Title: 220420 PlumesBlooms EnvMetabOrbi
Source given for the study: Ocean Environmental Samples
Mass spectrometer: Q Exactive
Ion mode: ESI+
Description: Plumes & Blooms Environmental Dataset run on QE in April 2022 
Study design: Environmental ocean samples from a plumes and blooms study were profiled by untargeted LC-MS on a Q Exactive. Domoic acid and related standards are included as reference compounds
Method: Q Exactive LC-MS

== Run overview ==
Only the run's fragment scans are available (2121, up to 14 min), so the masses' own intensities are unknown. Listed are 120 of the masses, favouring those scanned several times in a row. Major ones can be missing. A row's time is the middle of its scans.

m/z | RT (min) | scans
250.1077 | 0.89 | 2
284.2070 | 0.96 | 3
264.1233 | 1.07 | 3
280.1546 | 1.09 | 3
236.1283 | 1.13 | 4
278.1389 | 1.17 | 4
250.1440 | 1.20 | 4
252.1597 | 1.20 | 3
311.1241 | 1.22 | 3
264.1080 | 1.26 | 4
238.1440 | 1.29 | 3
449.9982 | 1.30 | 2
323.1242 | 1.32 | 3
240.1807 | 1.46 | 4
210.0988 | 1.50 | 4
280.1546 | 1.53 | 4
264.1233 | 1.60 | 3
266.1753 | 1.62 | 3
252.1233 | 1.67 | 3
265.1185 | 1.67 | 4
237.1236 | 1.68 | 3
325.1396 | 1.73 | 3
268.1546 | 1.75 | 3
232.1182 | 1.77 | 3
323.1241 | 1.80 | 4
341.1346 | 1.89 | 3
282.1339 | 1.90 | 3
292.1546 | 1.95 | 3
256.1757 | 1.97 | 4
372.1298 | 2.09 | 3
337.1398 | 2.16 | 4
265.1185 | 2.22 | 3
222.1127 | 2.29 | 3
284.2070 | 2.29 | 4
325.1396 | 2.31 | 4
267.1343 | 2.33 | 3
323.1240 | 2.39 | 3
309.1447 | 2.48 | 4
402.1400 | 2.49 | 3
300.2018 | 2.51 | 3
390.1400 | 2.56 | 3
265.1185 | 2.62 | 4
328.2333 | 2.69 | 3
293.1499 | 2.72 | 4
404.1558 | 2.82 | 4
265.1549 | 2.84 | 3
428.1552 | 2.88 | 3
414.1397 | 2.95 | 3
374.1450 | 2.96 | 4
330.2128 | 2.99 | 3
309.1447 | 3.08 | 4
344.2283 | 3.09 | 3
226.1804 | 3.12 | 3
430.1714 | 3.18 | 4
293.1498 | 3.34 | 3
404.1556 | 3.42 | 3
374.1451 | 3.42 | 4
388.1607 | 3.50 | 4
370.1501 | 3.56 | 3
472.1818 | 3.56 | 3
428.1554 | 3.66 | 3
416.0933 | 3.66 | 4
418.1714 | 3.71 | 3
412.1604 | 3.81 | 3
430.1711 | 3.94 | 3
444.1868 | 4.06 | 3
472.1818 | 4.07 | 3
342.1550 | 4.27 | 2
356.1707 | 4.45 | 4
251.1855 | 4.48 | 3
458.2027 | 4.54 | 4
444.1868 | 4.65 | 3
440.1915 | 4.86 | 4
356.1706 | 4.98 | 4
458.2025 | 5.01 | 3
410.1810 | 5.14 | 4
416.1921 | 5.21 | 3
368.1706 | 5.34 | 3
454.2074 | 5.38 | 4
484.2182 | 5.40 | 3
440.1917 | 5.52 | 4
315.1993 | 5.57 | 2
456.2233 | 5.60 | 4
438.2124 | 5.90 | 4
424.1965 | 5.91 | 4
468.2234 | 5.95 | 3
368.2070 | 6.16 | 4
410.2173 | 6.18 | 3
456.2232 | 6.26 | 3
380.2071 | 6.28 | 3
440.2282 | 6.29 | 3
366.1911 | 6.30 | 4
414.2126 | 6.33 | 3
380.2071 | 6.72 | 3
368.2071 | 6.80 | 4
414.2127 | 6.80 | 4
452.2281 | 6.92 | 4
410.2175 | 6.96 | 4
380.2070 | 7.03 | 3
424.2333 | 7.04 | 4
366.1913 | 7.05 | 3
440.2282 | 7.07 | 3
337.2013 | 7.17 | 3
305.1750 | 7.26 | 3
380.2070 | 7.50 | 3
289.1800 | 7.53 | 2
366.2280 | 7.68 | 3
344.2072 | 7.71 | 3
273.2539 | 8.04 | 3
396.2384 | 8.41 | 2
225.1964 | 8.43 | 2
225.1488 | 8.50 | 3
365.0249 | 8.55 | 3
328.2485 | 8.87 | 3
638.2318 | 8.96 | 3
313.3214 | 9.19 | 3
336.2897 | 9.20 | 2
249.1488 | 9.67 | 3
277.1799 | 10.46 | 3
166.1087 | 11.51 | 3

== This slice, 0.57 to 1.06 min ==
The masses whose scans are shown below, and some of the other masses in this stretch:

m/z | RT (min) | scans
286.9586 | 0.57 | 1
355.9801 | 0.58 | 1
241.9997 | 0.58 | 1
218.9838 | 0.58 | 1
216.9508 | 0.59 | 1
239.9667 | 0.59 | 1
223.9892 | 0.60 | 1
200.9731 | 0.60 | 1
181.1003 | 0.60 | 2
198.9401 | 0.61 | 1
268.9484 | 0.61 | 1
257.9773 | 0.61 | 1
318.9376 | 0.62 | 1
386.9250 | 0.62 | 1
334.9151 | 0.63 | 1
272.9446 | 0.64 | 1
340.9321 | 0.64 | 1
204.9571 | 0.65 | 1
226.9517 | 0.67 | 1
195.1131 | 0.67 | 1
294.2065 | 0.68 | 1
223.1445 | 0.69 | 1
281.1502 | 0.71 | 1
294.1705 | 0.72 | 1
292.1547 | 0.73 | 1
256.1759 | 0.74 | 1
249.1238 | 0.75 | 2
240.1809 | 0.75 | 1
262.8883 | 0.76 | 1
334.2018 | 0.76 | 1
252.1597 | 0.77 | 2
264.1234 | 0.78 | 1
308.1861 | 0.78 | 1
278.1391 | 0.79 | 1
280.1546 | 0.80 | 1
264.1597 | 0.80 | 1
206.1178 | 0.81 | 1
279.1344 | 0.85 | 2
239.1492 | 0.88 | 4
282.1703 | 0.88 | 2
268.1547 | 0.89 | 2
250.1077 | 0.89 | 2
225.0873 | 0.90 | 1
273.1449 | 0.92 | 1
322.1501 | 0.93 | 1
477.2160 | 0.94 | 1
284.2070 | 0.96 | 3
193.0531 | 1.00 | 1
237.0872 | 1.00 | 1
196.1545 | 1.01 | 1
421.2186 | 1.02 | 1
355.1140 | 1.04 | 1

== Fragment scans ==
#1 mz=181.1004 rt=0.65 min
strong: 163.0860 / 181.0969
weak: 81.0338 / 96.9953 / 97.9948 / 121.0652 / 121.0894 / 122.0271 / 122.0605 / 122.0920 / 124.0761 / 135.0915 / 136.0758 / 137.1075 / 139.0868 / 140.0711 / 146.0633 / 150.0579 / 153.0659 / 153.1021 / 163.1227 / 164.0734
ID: Best ion formula, uncertain: C6H17N2O2S+. This scan alone may not settle the call.

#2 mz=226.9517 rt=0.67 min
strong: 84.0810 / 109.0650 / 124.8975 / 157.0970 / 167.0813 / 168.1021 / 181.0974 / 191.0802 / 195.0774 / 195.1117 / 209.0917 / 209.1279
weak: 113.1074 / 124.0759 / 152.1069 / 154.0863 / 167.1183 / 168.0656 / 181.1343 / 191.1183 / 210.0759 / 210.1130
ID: Likely salt cluster ion. This scan alone may not settle the call. (p = 0.78)

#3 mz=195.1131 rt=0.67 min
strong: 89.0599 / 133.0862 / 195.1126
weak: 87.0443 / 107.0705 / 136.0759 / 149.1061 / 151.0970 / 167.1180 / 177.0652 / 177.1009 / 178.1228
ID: Best ion formula, uncertain: C10H15N2O2+. The call may need more than this one scan. (p = 0.79).
Structure candidates for C10H14N2O2 [M+H]+, most likely first:
0.08 O=C1C2CCCN2C(=O)C2CCCN12
0.03 Laccarin, CC(O)=C1C(O)=NC2C1=NCCC2C
0.89 other

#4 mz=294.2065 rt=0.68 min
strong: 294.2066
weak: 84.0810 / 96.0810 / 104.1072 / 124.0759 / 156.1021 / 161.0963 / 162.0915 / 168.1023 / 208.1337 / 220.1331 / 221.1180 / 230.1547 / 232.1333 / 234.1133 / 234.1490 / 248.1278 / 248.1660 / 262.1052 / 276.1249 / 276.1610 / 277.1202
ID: Ion formula C17H28NO3+; adduct and structure open. This scan alone may not settle the call. (p = 0.98).
Peak formulas, by exact mass:
84.0810: C5H10N+
96.0810: C6H10N+
104.1072: C5H14NO+
124.0759: C7H10NO+
156.1021: C8H14NO2+
161.0963: C11H13O+
162.0915: C10H12NO+
168.1023: C9H14NO2+
208.1337: C12H18NO2+ (C5H10O lost)
220.1331: C13H18NO2+ (C4H10O lost)
221.1180: C13H17O3+ (C4H11N lost)
230.1547: C15H20NO+
232.1333: C14H18NO2+
234.1490: C14H20NO2+ (C3H8O lost)
294.2066: precursor

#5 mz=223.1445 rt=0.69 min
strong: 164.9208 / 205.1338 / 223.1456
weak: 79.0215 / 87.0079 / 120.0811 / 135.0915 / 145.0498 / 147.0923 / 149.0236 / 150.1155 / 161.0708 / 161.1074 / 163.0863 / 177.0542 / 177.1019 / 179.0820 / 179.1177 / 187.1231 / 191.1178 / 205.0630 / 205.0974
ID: Best ion formula, uncertain: C12H19N2O2+. Another ion of the same compound would help confirm this.

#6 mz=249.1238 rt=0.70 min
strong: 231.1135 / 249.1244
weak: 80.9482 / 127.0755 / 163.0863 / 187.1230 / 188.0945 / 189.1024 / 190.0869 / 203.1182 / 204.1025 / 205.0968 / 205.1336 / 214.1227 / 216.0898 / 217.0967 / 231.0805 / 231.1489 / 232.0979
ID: C13H17N2O3+; most likely C13H16N2O3 as [M+H]+. No structure assigned. (p = 0.90).
Peak formulas, by exact mass:
187.1230: C12H15N2+ (CH2O3 lost)
189.1024: C11H13N2O+ (C2H4O2 lost)
203.1182: C12H15N2O+ (CH2O2 lost)
205.1336: C12H17N2O+ (CO2 lost)
231.1135: C13H15N2O2+ (H2O lost)
249.1244: precursor
Structure candidates for C13H16N2O3 [M+H]+, most likely first:
0.05 Cc1c(N)c(O)c2c(C)c3n(c2c1O)CCC3O
0.05 Cc1c(CO)c2c(n1C)C(=O)C=C(N(C)C)C2=O
0.03 CC1=C(N2CC2)C(=O)C(CCO)=C(N2CC2)C1=O
0.87 other

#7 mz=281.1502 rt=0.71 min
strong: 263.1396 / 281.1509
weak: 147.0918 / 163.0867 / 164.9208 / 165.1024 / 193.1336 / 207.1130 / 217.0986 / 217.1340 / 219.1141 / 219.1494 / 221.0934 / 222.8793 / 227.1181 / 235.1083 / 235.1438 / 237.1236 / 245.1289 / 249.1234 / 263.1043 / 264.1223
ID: Precursor loses H2O to 263.1396, 2 H2O to 245.1289. By mass alone: 165.1024 C9H13N2O+, 147.0918 C9H11N2+. No confident formula. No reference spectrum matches.

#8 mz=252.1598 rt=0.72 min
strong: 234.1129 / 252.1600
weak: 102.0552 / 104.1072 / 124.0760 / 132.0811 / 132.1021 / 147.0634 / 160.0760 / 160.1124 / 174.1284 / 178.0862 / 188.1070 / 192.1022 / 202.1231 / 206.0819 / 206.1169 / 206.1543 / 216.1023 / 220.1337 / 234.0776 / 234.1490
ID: C14H22NO3+; most likely C14H21NO3 as [M+H]+. No structure assigned. (p = 0.91).
Peak formulas, by exact mass:
102.0552: C4H8NO2+
104.1072: C5H14NO+
124.0760: C7H10NO+
132.0811: C9H10N+
132.1021: C6H14NO2+
160.1124: C11H14N+ (C3H8O3 lost)
174.1284: C12H16N+ (C2H6O3 lost)
178.0862: C10H12NO2+ (C4H10O lost)
188.1070: C12H14NO+
192.1022: C11H14NO2+ (C3H8O lost)
202.1231: C13H16NO+
206.1169: C12H16NO2+ (C2H6O lost)
206.1543: C13H20NO+ (CH2O2 lost)
220.1337: C13H18NO2+ (CH4O lost)
234.1490: C14H20NO2+ (H2O lost)
252.1600: precursor

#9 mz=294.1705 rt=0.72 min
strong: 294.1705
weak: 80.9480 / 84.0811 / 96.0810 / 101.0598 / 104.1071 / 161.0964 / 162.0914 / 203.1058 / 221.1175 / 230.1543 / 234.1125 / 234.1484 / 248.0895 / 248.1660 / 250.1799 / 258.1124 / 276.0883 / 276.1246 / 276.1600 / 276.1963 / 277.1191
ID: Best ion formula, uncertain: C16H24NO4+. (p = 0.89).
Peak formulas, by exact mass:
84.0811: C5H10N+
96.0810: C6H10N+
101.0598: C5H9O2+
104.1071: C5H14NO+
161.0964: C11H13O+
162.0914: C10H12NO+
221.1175: C13H17O3+ (C3H7NO lost)
230.1543: C15H20NO+ (CH2O2 + H2O lost)
234.1125: C13H16NO3+ (C3H8O lost)
234.1484: C14H20NO2+ (C2H4O2 lost)
250.1799: C15H24NO2+ (CO2 lost)
276.1600: C16H22NO3+ (H2O lost)
294.1705: precursor

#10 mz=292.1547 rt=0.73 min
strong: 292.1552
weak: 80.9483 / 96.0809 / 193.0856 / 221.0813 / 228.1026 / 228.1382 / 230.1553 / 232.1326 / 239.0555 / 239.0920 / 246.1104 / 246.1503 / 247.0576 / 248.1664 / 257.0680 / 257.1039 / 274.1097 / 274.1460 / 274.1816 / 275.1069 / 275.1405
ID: Best ion formula, uncertain: C16H22NO4+.

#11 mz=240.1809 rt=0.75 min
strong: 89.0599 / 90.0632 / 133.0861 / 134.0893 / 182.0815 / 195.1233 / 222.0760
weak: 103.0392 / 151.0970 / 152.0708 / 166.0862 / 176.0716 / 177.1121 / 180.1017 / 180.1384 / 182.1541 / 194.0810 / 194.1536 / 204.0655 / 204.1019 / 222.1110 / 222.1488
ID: Likely 3,6,9,12-Tetraoxatetradecan-1-ol, CCOCCOCCOCCOCCO (C10H22O5, [M+NH4]+). (p = 0.72). Class: Organooxygen compounds. This scan alone may not settle the call.
Peak formulas, by exact mass:
89.0599: C4H9O2+
103.0392: C4H7O3+
151.0970: C6H15O4+ (*OCCOCCOCCO)
177.1121: C8H17O4+
195.1233: C8H19O5+ (C2H7N lost)
Structure candidates for C10H22O5 [M+NH4]+, most likely first:
0.72 3,6,9,12-Tetraoxatetradecan-1-ol, CCOCCOCCOCCOCCO
0.28 other

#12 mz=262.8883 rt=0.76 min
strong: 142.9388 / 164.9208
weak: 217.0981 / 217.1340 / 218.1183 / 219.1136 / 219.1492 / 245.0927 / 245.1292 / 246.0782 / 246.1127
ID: Likely inorganic or metal-containing ion. (p = 0.80)

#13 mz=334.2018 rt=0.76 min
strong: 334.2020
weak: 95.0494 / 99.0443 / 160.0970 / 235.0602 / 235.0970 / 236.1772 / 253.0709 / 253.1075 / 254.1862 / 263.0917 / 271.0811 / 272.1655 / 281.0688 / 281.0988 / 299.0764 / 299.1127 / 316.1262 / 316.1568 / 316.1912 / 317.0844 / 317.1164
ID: Best ion formula, uncertain: C19H28NO4+. This scan alone may not settle the call.

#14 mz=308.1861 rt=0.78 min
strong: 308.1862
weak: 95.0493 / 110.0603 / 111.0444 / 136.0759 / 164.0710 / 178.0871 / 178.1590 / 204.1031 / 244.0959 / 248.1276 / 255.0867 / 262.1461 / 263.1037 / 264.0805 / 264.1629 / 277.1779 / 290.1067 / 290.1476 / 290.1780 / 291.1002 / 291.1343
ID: Best ion formula, uncertain: C17H26NO4+. This scan alone may not settle the call.

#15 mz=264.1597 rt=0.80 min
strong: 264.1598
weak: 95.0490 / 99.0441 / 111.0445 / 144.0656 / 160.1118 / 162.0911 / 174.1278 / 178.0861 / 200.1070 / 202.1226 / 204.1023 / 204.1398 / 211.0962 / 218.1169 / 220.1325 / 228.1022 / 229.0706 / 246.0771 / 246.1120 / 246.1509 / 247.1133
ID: Best ion formula, uncertain: C15H22NO3+. (p = 0.89).
Peak formulas, by exact mass:
95.0490: C6H7O+
99.0441: C5H7O2+
111.0445: C6H7O2+
144.0656: C6H10NO3+
160.1118: C11H14N+
162.0911: C10H12NO+
174.1278: C12H16N+ (C3H6O3 lost)
178.0861: C10H12NO2+ (C5H10O lost)
200.1070: C13H14NO+
202.1226: C13H16NO+ (C2H6O2 lost)
204.1023: C12H14NO2+ (C3H8O lost)
218.1169: C13H16NO2+ (C2H6O lost)
264.1598: precursor

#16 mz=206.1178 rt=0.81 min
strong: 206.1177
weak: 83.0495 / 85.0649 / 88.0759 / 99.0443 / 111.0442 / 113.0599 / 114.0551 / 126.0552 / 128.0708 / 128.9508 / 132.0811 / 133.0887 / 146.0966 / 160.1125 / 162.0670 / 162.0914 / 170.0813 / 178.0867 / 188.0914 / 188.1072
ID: Ion formula C12H16NO2+; adduct and structure open. (p = 0.92).
Peak formulas, by exact mass:
83.0495: C5H7O+
85.0649: C5H9O+
88.0759: C4H10NO+
99.0443: C5H7O2+
111.0442: C6H7O2+ (C6H9N lost)
113.0599: C6H9O2+ (C6H7N lost)
114.0551: C5H8NO2+ (C7H8 lost)
126.0552: C6H8NO2+ (C6H8 lost)
128.0708: C6H10NO2+ (C6H6 lost)
132.0811: C9H10N+ (C3H6O2 lost)
146.0966: C10H12N+ (C2H4O2 lost)
160.1125: C11H14N+ (CH2O2 lost)
162.0670: C10H10O2+•
162.0914: C10H12NO+ (C2H4O lost)
178.0867: C10H12NO2+ (C2H4 lost)
188.1072: C12H14NO+ (H2O lost)
206.1177: precursor

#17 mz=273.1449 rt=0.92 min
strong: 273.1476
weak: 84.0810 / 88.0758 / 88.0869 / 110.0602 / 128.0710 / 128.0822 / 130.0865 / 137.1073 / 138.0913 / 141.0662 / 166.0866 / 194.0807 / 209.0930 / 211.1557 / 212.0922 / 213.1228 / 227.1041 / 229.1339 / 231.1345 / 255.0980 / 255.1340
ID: Precursor loses H2O to 255.1340, C2H2O to 231.1345, C2H6O to 227.1041, C2H4O2 to 213.1228. By mass alone: 166.0866 C9H12NO2+, 141.0662 C6H9N2O2+, 138.0913 C8H12NO+, 137.1073 C8H13N2+, 130.0865 C6H12NO2+, 128.0822 C5H10N3O+, 128.0710 C6H10NO2+, 110.0602 C6H8NO+, 88.0869 C3H10N3+, 88.0758 C4H10NO+, 84.0810 C5H10N+. Often a marker: 84.0810 (lysine or pipecolate immonium); isomers are possible. No confident formula. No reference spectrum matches.

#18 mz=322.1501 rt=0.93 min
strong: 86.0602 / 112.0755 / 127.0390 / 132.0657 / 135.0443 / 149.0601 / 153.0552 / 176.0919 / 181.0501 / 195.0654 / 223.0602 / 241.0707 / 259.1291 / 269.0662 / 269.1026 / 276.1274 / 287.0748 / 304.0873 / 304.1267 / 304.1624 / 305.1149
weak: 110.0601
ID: Best ion formula, uncertain: C13H24NO8+. The call may need more than this one scan. (p = 0.73).
Peak formulas, by exact mass:
86.0602: C4H8NO+
110.0601: C6H8NO+
112.0755: C6H10NO+
127.0390: C6H7O3+
132.0657: C5H10NO3+
135.0443: C8H7O2+
149.0601: C9H9O2+
153.0552: C8H9O3+
176.0919: C7H14NO4+
195.0654: C10H11O4+
223.0602: C11H11O5+
241.0707: C11H13O6+
269.1026: C13H17O6+ (2 H2O + NH3 lost)

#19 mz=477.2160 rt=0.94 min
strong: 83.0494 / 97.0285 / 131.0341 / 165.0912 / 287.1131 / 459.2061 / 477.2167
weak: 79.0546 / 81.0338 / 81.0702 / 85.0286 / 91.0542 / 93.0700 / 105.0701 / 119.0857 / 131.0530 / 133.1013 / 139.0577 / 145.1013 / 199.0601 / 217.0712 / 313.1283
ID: Precursor loses H2O to 459.2061. By mass alone: 165.0912 C10H13O2+, 145.1013 C11H13+, 133.1013 C10H13+, 131.0341 C5H7O4+, 119.0857 C9H11+, 105.0701 C8H9+, 97.0285 C5H5O2+, 93.0700 C7H9+, 91.0542 C7H7+, 85.0286 C4H5O2+, 83.0494 C5H7O+, 81.0702 C6H9+, 81.0338 C5H5O+, 79.0546 C6H7+. Often a marker: 91.0542 (benzyl or tropylium); isomers are possible. Candidate ion formulas, none certain: C22H37O9S+ 0.26. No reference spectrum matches.

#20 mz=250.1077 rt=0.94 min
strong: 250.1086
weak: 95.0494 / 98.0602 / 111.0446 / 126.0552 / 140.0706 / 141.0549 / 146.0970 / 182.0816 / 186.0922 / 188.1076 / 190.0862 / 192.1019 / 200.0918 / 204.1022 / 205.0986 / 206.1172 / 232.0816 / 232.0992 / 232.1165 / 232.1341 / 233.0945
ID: Ion formula C13H16NO4+; adduct and structure open. (p = 0.99).
Peak formulas, by exact mass:
95.0494: C6H7O+
98.0602: C5H8NO+
111.0446: C6H7O2+
126.0552: C6H8NO2+
140.0706: C7H10NO2+
141.0549: C7H9O3+
146.0970: C10H12N+
182.0816: C9H12NO3+ (C4H4O lost)
186.0922: C12H12NO+ (CH2O2 + H2O lost)
188.1076: C12H14NO+ (CH2O3 lost)
190.0862: C11H12NO2+ (C2H4O2 lost)
192.1019: C11H14NO2+ (C2H2O2 lost)
200.0918: C9H14NO4+ (C4H2 lost)
204.1022: C12H14NO2+ (CH2O2 lost)
206.1172: C12H16NO2+ (CO2 lost)
250.1086: precursor

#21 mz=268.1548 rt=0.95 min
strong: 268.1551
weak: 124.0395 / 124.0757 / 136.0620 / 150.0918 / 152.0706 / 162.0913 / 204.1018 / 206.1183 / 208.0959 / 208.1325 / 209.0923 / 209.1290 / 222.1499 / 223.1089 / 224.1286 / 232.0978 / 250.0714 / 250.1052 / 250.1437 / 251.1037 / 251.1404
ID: Best ion formula, uncertain: C14H22NO4+. This scan alone may not settle the call.

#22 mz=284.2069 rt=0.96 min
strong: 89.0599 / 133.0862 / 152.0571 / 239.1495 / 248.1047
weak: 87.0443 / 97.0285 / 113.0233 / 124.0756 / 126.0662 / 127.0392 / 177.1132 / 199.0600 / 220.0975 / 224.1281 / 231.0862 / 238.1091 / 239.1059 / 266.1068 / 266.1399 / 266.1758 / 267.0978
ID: Best ion formula, uncertain: C12H30NO6+. (p = 0.58).
Peak formulas, by exact mass:
87.0443: C4H7O2+
89.0599: C4H9O2+
97.0285: C5H5O2+
113.0233: C5H5O3+
127.0392: C6H7O3+
133.0862: C6H13O3+
239.1495: C10H23O6+ (C2H7N lost)
Structure candidates for C12H26O6 [M+NH4]+, most likely first:
0.25 3,6,9,12,15-Pentaoxaheptadecan-1-ol, CCOCCOCCOCCOCCOCCO
0.75 other

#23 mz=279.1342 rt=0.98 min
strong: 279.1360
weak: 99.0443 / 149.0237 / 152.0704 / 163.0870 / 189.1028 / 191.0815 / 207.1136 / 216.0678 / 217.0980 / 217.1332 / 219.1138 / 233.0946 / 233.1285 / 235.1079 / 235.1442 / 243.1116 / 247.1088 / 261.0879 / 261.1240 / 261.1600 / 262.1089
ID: C14H19N2O4+; most likely C14H18N2O4 as [M+H]+. No structure assigned. (p = 0.76).
Peak formulas, by exact mass:
99.0443: C5H7O2+
149.0237: C8H5O3+
152.0704: C8H10NO2+
163.0870: C9H11N2O+
189.1028: C11H13N2O+ (C3H6O3 lost)
191.0815: C10H11N2O2+ (C4H8O2 lost)
207.1136: C11H15N2O2+ (C3H4O2 lost)
217.0980: C12H13N2O2+ (C2H6O2 lost)
217.1332: C13H17N2O+ (CH2O3 lost)
219.1138: C12H15N2O2+ (C2H4O2 lost)
233.1285: C13H17N2O2+ (CH2O2 lost)
235.1079: C12H15N2O3+ (C2H4O lost)
235.1442: C13H19N2O2+ (CO2 lost)
247.1088: C13H15N2O3+ (CH4O lost)
261.1240: C14H17N2O3+ (H2O lost)
279.1360: precursor

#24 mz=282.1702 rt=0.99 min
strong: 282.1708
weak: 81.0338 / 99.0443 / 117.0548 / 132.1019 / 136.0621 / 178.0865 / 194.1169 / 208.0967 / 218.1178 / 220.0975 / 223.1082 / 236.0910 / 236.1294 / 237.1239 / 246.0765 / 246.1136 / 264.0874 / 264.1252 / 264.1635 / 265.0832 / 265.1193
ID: Ion formula C15H24NO4+; adduct and structure open. (p = 0.95).
Peak formulas, by exact mass:
81.0338: C5H5O+
99.0443: C5H7O2+
117.0548: C5H9O3+
132.1019: C6H14NO2+
178.0865: C10H12NO2+
194.1169: C11H16NO2+ (C4H8O2 lost)
208.0967: C11H14NO3+ (C4H10O lost)
218.1178: C13H16NO2+
220.0975: C12H14NO3+
236.1294: C13H18NO3+ (C2H6O lost)
282.1708: precursor

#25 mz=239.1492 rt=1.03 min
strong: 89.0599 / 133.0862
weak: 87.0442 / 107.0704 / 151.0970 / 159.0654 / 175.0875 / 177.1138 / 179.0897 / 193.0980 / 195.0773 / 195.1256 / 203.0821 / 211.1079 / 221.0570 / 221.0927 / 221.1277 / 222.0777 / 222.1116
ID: Likely pentaethylene glycol, OCCOCCOCCOCCOCCO (C10H22O6, [M+H]+). (p = 0.84). Class: Organooxygen compounds.
Peak formulas, by exact mass:
89.0599: C4H9O2+ (*CCOCCO)
133.0862: C6H13O3+ (*CCOCCOCCO)
Structure candidates for C10H22O6 [M+H]+, most likely first:
0.84 pentaethylene glycol, OCCOCCOCCOCCOCCO
0.16 other

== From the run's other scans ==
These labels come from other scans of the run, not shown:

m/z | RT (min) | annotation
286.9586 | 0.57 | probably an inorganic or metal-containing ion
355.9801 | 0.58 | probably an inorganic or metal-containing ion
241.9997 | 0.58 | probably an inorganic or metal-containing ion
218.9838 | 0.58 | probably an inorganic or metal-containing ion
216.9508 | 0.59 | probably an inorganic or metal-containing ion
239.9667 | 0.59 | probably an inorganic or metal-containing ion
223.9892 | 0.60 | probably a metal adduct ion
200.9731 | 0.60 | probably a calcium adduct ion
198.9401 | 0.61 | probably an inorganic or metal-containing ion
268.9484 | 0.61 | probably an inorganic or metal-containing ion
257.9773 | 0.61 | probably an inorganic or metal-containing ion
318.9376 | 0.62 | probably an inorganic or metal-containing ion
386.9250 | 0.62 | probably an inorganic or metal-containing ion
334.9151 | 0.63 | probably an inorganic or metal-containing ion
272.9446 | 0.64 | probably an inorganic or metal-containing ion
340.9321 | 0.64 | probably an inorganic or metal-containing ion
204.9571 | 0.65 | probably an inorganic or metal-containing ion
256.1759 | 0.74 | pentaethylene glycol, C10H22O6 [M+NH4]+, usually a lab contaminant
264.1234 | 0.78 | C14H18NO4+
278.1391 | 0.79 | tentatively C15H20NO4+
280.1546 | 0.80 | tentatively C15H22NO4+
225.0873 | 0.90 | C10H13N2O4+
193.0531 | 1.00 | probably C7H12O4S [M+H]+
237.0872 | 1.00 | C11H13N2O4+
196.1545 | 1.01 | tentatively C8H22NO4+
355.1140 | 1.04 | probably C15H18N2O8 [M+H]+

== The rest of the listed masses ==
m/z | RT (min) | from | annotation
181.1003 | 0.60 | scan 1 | tentatively C6H17N2O2S+
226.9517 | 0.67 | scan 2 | probably a salt cluster ion
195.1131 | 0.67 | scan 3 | tentatively C10H15N2O2+
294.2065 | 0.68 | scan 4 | probably C17H28NO3+
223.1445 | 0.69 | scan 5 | tentatively C12H19N2O2+
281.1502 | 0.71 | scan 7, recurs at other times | no label (perhaps background, or a peak's tail)
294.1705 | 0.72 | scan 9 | tentatively C16H24NO4+
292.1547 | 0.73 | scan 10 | tentatively C16H22NO4+
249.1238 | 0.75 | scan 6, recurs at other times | probably C13H16N2O3 [M+H]+ (perhaps background, or a peak's tail)
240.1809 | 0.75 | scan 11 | likely 3,6,9,12-Tetraoxatetradecan-1-ol, C10H22O5 [M+NH4]+, usually a lab contaminant
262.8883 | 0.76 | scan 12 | probably an inorganic or metal-containing ion
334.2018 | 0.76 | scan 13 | tentatively C19H28NO4+
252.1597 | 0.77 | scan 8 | probably C14H21NO3 [M+H]+
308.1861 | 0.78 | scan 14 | tentatively C17H26NO4+
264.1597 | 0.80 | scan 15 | tentatively C15H22NO3+
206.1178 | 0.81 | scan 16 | C12H16NO2+
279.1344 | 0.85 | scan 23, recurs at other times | probably C14H18N2O4 [M+H]+ (perhaps background, or a peak's tail)
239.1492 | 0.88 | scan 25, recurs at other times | likely pentaethylene glycol, C10H22O6 [M+H]+, usually a lab contaminant (perhaps background, or a peak's tail)
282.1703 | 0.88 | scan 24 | C15H24NO4+
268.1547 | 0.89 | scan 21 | tentatively C14H22NO4+
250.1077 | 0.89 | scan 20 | C13H16NO4+
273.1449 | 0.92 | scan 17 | no label
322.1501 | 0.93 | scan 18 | tentatively C13H24NO8+
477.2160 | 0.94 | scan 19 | no label
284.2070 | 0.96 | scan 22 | tentatively C12H30NO6+
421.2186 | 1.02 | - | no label